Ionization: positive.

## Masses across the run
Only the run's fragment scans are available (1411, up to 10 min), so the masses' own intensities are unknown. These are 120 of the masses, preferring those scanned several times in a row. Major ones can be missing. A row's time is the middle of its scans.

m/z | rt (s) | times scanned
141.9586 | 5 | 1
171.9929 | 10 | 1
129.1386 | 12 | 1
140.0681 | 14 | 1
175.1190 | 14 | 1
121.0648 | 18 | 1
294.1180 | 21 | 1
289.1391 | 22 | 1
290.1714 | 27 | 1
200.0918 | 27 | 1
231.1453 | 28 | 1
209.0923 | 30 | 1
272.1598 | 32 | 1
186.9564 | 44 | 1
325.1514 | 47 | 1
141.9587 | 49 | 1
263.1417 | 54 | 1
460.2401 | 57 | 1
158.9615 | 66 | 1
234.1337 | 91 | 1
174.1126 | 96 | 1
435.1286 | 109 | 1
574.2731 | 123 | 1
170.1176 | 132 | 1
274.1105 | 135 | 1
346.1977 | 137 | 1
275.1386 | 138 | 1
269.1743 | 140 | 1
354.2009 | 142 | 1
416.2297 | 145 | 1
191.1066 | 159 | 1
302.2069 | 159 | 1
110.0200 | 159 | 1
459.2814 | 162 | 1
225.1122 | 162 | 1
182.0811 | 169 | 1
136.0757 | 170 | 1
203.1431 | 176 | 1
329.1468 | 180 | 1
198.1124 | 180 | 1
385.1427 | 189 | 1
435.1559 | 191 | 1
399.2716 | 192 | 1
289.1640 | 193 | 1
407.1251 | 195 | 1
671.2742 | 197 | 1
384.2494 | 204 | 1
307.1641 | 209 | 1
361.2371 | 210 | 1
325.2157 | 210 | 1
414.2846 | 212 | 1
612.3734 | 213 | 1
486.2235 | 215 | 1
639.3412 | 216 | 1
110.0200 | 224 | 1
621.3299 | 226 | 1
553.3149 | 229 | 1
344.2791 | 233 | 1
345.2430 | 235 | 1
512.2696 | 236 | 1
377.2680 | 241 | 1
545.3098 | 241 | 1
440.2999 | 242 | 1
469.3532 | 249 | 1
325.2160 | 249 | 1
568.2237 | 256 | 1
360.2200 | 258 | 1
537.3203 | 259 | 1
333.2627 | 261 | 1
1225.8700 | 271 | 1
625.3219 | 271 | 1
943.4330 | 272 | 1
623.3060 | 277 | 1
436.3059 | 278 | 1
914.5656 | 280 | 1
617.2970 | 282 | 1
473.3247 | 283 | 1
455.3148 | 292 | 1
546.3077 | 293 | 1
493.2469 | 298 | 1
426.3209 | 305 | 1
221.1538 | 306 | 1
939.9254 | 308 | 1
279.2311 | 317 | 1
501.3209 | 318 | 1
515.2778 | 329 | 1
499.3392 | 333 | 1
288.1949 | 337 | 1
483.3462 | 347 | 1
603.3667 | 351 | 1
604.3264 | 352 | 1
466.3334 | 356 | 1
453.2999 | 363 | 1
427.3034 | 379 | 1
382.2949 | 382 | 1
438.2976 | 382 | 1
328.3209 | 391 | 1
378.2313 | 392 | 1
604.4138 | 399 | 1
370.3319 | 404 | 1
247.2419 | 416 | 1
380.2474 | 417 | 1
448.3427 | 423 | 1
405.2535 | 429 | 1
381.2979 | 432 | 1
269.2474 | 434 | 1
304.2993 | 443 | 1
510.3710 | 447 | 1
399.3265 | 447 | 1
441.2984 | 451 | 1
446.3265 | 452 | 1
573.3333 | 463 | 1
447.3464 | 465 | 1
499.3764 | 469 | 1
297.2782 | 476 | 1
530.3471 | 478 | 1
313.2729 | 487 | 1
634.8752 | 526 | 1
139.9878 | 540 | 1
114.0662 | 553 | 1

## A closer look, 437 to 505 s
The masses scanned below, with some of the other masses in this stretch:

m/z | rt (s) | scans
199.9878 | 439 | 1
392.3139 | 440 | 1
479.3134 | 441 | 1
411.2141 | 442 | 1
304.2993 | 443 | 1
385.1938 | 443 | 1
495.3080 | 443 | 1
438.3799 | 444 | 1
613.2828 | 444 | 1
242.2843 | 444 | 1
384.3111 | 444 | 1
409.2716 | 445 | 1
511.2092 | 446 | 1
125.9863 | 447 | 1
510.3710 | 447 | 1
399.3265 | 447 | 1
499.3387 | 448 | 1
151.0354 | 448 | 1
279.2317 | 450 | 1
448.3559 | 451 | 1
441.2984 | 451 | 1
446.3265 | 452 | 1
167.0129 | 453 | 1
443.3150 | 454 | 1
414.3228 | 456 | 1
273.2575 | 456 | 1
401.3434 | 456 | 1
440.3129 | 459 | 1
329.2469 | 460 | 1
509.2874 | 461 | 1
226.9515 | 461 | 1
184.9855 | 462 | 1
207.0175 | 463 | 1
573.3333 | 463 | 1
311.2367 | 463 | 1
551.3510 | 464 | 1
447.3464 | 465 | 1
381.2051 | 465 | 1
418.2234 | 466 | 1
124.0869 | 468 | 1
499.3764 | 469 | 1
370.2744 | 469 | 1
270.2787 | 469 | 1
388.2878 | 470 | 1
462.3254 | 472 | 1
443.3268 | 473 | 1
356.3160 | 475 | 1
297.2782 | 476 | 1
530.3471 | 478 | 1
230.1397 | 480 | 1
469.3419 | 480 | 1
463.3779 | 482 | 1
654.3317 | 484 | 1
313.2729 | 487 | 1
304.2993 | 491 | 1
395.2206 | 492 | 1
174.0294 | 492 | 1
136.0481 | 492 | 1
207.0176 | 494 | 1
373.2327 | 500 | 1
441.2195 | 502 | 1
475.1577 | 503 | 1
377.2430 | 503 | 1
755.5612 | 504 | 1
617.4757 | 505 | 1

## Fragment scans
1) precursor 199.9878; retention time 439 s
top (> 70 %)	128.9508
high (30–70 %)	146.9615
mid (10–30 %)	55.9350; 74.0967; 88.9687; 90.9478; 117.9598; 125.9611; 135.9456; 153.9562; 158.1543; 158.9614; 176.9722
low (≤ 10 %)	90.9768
Reads as inorganic or metal-containing ion.

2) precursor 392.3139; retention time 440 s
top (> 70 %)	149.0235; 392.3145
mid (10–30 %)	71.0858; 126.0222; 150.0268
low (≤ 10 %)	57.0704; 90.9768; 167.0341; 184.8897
Ion formula C22H43NNaO3+; adduct and structure open. Another ion of the same compound would help confirm this.

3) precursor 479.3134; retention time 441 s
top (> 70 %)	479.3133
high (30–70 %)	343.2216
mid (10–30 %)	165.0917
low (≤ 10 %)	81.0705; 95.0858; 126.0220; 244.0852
Best ion formula, uncertain: C29H44NaO4+. A better scan would help confirm this.

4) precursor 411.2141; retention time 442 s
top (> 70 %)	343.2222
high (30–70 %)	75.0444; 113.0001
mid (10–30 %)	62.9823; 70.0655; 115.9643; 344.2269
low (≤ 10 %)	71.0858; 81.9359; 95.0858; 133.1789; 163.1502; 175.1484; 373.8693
Small ions: 95.0858 C7H11+, 75.0444 C3H7O2+, 71.0858 C5H11+, 70.0655 C4H8N+. Formula: undetermined. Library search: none.

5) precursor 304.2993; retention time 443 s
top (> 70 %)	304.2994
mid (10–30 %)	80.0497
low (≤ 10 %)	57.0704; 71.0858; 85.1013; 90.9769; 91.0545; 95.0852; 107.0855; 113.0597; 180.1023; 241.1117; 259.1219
[M]+ of C21H38N; probably Cetylpyridinium, CCCCCCCCCCCCCCCC[n+]1ccccc1 or a near isomer.
Annotated peaks:
57.0704 C4H9+
71.0858 C5H11+
80.0497 C5H6N+
85.1013 C6H13+
107.0855 C8H11+
304.2994 C21H38N+ precursor

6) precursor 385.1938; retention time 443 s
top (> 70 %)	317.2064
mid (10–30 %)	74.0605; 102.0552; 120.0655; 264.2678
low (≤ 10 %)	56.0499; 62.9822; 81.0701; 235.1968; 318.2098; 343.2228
Small ions: 120.0655 C4H10NO3+, 102.0552 C4H8NO2+, 74.0605 C3H8NO+. Formula: undetermined. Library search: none.

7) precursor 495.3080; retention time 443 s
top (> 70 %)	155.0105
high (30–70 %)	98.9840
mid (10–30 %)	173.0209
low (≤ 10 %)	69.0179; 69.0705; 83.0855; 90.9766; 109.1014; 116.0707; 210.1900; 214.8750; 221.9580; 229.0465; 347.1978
Ion C24H48O8P+, likely [M+H]+ of C24H47O8P; structure open.
Annotated peaks:
69.0705 C5H9+
83.0855 C6H11+
98.9840 H4O4P+
109.1014 C8H13+
155.0105 C3H8O5P+
173.0209 C3H10O6P+
229.0465 C6H14O7P+
347.1978 C17H32O5P+

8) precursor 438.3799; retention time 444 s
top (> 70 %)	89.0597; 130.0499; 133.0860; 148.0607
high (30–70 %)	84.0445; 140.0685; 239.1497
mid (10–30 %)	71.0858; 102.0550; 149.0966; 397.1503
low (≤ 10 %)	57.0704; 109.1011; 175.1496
Ion formula C23H52NO6+; adduct and structure open. A better scan would help confirm this.
Annotated peaks:
57.0704 C4H9+
71.0858 C5H11+
109.1011 C8H13+
149.0966 C10H13O+
239.1497 C10H23O6+

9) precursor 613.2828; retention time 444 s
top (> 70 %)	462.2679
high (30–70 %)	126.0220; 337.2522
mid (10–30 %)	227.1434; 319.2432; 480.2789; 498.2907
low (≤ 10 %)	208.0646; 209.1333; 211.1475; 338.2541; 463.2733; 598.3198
Tentatively 3-Sulfocholyltaurine, CC(CCC(=O)NCCS(=O)(=O)O)C1CCC2C3C(O)CC4CC(OS(=O)(=O)O)CCC4(C)C3CC(O)C12C or a related isomer (C26H45NO10S2, [M+NH4]+).
Annotated peaks:
126.0220 C2H8NO3S+
208.0646 C7H14NO4S+
209.1333 C16H17+
211.1475 C16H19+
227.1434 C16H19O+
462.2679 C22H40NO9+
480.2789 C22H42NO10+
498.2907 C23H48NO6S2+
Chance of each structure for C26H45NO10S2 [M+NH4]+:
3-Sulfocholyltaurine, CC(CCC(=O)NCCS(=O)(=O)O)C1CCC2C3C(O)CC4CC(OS(=O)(=O)O)CCC4(C)C3CC(O)C12C 0.28
CC(CCC(=O)NCCS(=O)(=O)O)C1CCC2C3C(OS(=O)(=O)O)CC4CC(O)CCC4(C)C3CC(O)C12C 0.14
CC(CCC(=O)NCCS(=O)(=O)O)C1CCC2C3C(O)CC4CC(O)CCC4(C)C3CC(OS(=O)(=O)O)C12C (in silico) 0.03
other 0.55

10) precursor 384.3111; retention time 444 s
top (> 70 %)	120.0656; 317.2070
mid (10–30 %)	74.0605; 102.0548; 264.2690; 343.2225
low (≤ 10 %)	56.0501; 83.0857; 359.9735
Ion formula C22H42NO4+; adduct and structure open.
Annotated peaks:
56.0501 C3H6N+
74.0605 C3H8NO+
83.0857 C6H11+
102.0548 C4H8NO2+
120.0656 C4H10NO3+
264.2690 C18H34N+

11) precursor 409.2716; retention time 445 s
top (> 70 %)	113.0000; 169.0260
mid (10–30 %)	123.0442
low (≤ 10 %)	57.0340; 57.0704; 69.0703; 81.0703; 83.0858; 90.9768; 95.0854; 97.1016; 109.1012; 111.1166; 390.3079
Ion C20H42O6P+, likely [M+H]+ of C20H41O6P; structure open.
Annotated peaks:
57.0340 C3H5O+
57.0704 C4H9+
69.0703 C5H9+
81.0703 C6H9+
83.0858 C6H11+
95.0854 C7H11+
97.1016 C7H13+
109.1012 C8H13+
111.1166 C8H15+
113.0000 CH6O4P+
123.0442 C7H7O2+
169.0260 C4H10O5P+
Chance of each structure for C20H41O6P [M+H]+:
CCCCCCCCCCCCCCCC1OCC(COP(=O)(O)OC)O1 (in silico) 0.19
other 0.81

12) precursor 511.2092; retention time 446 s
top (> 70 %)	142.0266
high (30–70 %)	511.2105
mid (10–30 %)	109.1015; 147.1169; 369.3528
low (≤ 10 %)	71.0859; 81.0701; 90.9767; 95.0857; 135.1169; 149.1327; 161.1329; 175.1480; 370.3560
Best ion formula, uncertain: C30H32NaO6+. A better scan would help confirm this.
Annotated peaks:
81.0701 C6H9+
95.0857 C7H11+
109.1015 C8H13+
135.1169 C10H15+
142.0266 C6H6O4+•
147.1169 C11H15+
149.1327 C11H17+
161.1329 C12H17+
175.1480 C13H19+
511.2105 C30H32NaO6+ precursor

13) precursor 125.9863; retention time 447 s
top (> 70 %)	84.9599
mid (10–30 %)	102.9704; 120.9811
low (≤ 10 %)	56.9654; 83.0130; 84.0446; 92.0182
Likely calcium adduct ion: CaC3H4NO2+.

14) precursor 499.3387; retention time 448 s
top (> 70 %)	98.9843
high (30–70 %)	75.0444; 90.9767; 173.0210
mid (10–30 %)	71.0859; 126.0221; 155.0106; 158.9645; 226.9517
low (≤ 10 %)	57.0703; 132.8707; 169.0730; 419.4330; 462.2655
A weak lead: LPG O-18:0, C24H51O8P, [M+H]+.
Annotated peaks:
57.0703 C4H9+
71.0859 C5H11+
75.0444 C3H7O2+
98.9843 H4O4P+
155.0106 C3H8O5P+
173.0210 C3H10O6P+

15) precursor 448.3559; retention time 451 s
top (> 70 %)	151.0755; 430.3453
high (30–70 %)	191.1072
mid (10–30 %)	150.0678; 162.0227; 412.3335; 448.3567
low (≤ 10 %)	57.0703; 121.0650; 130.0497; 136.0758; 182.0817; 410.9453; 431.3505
Precursor loses H2O to 430.3453. Small ions: 136.0758 C8H10NO+, 130.0497 C5H8NO3+, 121.0650 C8H9O+, 57.0703 C4H9+. Tentative formulas, best first: C24H51NO4P+ 0.18. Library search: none.

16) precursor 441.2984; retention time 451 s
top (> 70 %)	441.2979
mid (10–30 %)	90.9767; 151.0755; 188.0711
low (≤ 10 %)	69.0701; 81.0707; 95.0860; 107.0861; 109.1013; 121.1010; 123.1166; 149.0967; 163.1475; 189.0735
Ion C26H42NaO4+, likely [M+Na]+ of C26H42O4; structure open. A better scan would help confirm this.
Annotated peaks:
69.0701 C5H9+
81.0707 C6H9+
95.0860 C7H11+
107.0861 C8H11+
109.1013 C8H13+
121.1010 C9H13+
123.1166 C9H15+
149.0967 C10H13O+
151.0755 C9H11O2+
163.1475 C12H19+
441.2979 C26H42NaO4+ precursor
Chance of each structure for C26H42O4 [M+Na]+:
Maxacalcitol, C=C1C(=CC=C2CCCC3(C)C2CCC3C(C)OCCC(C)(C)O)CC(O)CC1O 0.32
CCC1C(=O)C2C3CCC(C(C)CCC(=O)O)C3(C)CCC2C2(C)CCC(O)CC12 0.08
CC(CCCC(C)(C)O)C1CCC2C(=CC=C3CC(O)CC(O)C3=O)CCCC21C 0.05
other 0.55

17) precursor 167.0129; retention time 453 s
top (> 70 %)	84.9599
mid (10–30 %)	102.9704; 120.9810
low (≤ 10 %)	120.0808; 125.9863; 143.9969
Reads as inorganic or metal-containing ion.

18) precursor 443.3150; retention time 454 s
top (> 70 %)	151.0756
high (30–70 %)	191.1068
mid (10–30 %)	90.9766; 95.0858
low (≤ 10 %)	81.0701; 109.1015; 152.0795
Ion C28H43O4+, likely [M+H]+ of C28H42O4; structure open.
Annotated peaks:
81.0701 C6H9+
95.0858 C7H11+
109.1015 C8H13+
151.0756 C9H11O2+
191.1068 C12H15O2+
Chance of each structure for C28H42O4 [M+H]+:
CC(=CCCC1(C)CCc2c(C)c(O)cc(C)c2O1)CCC=C(C)CCCC(C)C(=O)O 0.14
CC(=CCCC1(C)CCc2cc(O)c(C)c(C)c2O1)CCC=C(C)CCCC(C)C(=O)O (in silico) 0.10
COC(=O)C(C)CCCC(C)=CCCC(C)=CCCC1(C)CCc2cc(O)cc(C)c2O1 0.08
COc1cc(C)c2c(c1)CCC(C)(CCC=C(C)CCC=C(C)CCCC(C)C(=O)O)O2 0.07
other 0.61

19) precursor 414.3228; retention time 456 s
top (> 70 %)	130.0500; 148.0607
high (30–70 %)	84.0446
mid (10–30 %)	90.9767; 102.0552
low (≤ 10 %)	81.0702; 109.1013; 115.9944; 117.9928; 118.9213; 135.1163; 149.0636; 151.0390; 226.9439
Putatively Glu-C18:0 (C23H43NO5, [M+H]+): CCCCCCCCCCCCCCCCCC(=O)NC(CCC(=O)O)C(=O)O Chain isomers are possible.
Annotated peaks:
81.0702 C6H9+
84.0446 C4H6NO+
102.0552 C4H8NO2+
109.1013 C8H13+
130.0500 C5H8NO3+
148.0607 C5H10NO4+

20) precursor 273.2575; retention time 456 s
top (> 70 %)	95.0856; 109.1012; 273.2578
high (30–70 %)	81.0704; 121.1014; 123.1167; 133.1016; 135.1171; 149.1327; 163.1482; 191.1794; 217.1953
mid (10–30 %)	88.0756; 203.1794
Ion formula C20H33+; adduct and structure open.
Annotated peaks:
81.0704 C6H9+
95.0856 C7H11+
109.1012 C8H13+
121.1014 C9H13+
123.1167 C9H15+
133.1016 C10H13+
135.1171 C10H15+
149.1327 C11H17+
163.1482 C12H19+
191.1794 C14H23+ loss of C6H10
203.1794 C15H23+ loss of C5H10
217.1953 C16H25+ loss of C4H8
273.2578 C20H33+ precursor

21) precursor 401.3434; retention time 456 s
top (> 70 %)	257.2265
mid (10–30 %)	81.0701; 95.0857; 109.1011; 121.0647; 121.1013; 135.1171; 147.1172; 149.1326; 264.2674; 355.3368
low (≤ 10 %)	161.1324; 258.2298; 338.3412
Ion C27H45O2+, likely [M+H]+ of C27H44O2; structure open.
Annotated peaks:
81.0701 C6H9+
95.0857 C7H11+
109.1011 C8H13+
121.0647 C8H9O+
121.1013 C9H13+
135.1171 C10H15+
147.1172 C11H15+
149.1326 C11H17+
161.1324 C12H17+
257.2265 C19H29+
355.3368 C26H43+ loss of CH2O2
Chance of each structure for C27H44O2 [M+H]+:
CC(C=O)CCC1OC2CC3C4CCC5CCCCC5(C)C4CCC3(C)C2C1C 0.17
Sapogenins, CC1CCC2(OC1)OC1CC3C4CCC5CCCCC5(C)C4CCC3(C)C1C2C 0.14
CC(C)CCCC1C(=O)OC2CC3C4CCC5CCCCC5(C)C4CCC3(C)C21 (in silico) 0.05
CC(CO)CCC=C1CC2C(CC3C4CCC5CCCCC5(C)C4CCC23C)O1 0.04
other 0.60

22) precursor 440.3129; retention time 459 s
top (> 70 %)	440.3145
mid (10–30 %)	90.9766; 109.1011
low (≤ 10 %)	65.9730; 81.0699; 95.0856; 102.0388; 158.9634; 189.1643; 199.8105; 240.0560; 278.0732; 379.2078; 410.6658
Ion formula C26H43NNaO3+; adduct and structure open. Another ion of the same compound would help confirm this.

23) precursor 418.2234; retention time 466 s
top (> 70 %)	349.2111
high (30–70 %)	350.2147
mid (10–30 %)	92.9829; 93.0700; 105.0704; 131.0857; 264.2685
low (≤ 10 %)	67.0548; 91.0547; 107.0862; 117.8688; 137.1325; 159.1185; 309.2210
Small ions: 137.1325 C10H17+, 131.0857 C10H11+, 107.0862 C8H11+, 105.0704 C8H9+, 93.0700 C7H9+, 91.0547 C7H7+, 67.0548 C5H7+. Formula: undetermined. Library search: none.

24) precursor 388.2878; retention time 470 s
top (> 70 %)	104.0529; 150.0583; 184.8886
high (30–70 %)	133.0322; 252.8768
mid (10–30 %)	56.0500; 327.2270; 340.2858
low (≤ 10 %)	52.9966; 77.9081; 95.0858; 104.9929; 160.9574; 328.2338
[M+H]+ of C21H41NO3S; probably Met-C16:0, CCCCCCCCCCCCCCCC(=O)NC(CCSC)C(=O)O or a near isomer.
Annotated peaks:
56.0500 C3H6N+
95.0858 C7H11+
104.0529 C4H10NS+
133.0322 C5H9O2S+
150.0583 C5H12NO2S+
340.2858 C20H38NO3+ loss of CH4S

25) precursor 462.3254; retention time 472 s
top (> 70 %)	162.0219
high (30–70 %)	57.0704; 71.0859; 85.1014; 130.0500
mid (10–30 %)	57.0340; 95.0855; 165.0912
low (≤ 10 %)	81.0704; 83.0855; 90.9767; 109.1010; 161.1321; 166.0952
Small ions: 161.1321 C12H17+, 130.0500 C5H8NO3+, 109.1010 C8H13+, 95.0855 C7H11+, 85.1014 C6H13+, 83.0855 C6H11+, 81.0704 C6H9+, 71.0859 C5H11+, 57.0704 C4H9+, 57.0340 C3H5O+. Tentative formulas, best first: C24H48NO5S+ 0.42. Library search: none.

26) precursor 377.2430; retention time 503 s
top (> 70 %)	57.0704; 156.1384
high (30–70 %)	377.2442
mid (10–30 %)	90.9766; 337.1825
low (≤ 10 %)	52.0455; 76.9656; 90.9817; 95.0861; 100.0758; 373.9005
Small ions: 156.1384 C9H18NO+, 100.0758 C5H10NO+, 57.0704 C4H9+. Tentative formulas, best first: C21H33N2O4+ 0.42. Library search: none.

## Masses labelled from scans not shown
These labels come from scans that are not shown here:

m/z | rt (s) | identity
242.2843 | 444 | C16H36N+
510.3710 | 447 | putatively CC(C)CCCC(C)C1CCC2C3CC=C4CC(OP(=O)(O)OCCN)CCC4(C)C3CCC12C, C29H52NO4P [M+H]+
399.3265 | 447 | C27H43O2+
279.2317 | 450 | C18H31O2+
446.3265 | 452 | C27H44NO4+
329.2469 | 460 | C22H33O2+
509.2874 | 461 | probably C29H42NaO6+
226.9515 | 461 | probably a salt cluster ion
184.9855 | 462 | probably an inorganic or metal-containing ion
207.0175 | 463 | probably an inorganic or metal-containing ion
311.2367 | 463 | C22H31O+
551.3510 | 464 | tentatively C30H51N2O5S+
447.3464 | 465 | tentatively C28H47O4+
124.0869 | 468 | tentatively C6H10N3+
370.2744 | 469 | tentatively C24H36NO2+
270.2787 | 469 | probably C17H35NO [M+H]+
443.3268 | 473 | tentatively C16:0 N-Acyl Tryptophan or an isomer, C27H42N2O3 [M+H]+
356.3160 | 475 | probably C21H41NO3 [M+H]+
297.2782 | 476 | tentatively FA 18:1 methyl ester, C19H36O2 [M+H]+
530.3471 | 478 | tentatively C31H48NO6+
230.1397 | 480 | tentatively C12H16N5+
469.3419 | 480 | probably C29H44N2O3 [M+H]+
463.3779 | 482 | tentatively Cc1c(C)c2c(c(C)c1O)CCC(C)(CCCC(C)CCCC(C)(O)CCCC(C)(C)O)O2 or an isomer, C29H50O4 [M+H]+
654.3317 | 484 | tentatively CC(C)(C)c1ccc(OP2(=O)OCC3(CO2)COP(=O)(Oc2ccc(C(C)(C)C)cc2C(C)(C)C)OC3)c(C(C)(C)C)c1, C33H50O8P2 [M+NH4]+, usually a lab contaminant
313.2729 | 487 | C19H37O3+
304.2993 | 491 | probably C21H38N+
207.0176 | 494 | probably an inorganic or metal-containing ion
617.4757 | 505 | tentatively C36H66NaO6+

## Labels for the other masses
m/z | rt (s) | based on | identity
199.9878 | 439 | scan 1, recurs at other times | probably an inorganic or metal-containing ion (perhaps background, or a peak's tail)
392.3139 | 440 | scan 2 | probably C22H43NNaO3+
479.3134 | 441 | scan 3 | tentatively C29H44NaO4+
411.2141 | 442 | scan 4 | unassigned
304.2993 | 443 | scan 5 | likely Cetylpyridinium or an isomer, C21H38N [M]+, usually a lab contaminant
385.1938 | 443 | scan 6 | unassigned
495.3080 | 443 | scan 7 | probably C24H47O8P [M+H]+
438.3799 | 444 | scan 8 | probably C23H52NO6+
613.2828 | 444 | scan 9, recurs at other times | tentatively 3-Sulfocholyltaurine or an isomer, C26H45NO10S2 [M+NH4]+ (perhaps background, or a peak's tail)
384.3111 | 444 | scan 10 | C22H42NO4+
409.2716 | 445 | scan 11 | probably C20H41O6P [M+H]+
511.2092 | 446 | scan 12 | tentatively C30H32NaO6+
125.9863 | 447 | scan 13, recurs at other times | probably a calcium adduct ion (perhaps background, or a peak's tail)
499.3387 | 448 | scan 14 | tentatively LPG O-18:0, C24H51O8P [M+H]+
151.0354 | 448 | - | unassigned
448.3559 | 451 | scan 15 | unassigned
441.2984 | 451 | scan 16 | probably C26H42O4 [M+Na]+
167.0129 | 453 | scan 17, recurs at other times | probably an inorganic or metal-containing ion (perhaps background, or a peak's tail)
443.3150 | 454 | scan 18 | probably C28H42O4 [M+H]+
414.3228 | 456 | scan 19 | putatively Glu-C18:0 or an isomer, C23H43NO5 [M+H]+
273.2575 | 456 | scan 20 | C20H33+
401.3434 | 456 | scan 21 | probably C27H44O2 [M+H]+
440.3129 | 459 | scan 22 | probably C26H43NNaO3+
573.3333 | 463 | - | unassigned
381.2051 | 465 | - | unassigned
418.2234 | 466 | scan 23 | unassigned
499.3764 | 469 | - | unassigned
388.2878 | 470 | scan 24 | likely Met-C16:0 or an isomer, C21H41NO3S [M+H]+
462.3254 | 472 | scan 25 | unassigned
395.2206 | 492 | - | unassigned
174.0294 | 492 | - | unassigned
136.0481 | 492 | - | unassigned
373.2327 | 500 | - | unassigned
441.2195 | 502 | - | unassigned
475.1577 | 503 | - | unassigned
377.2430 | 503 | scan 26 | unassigned
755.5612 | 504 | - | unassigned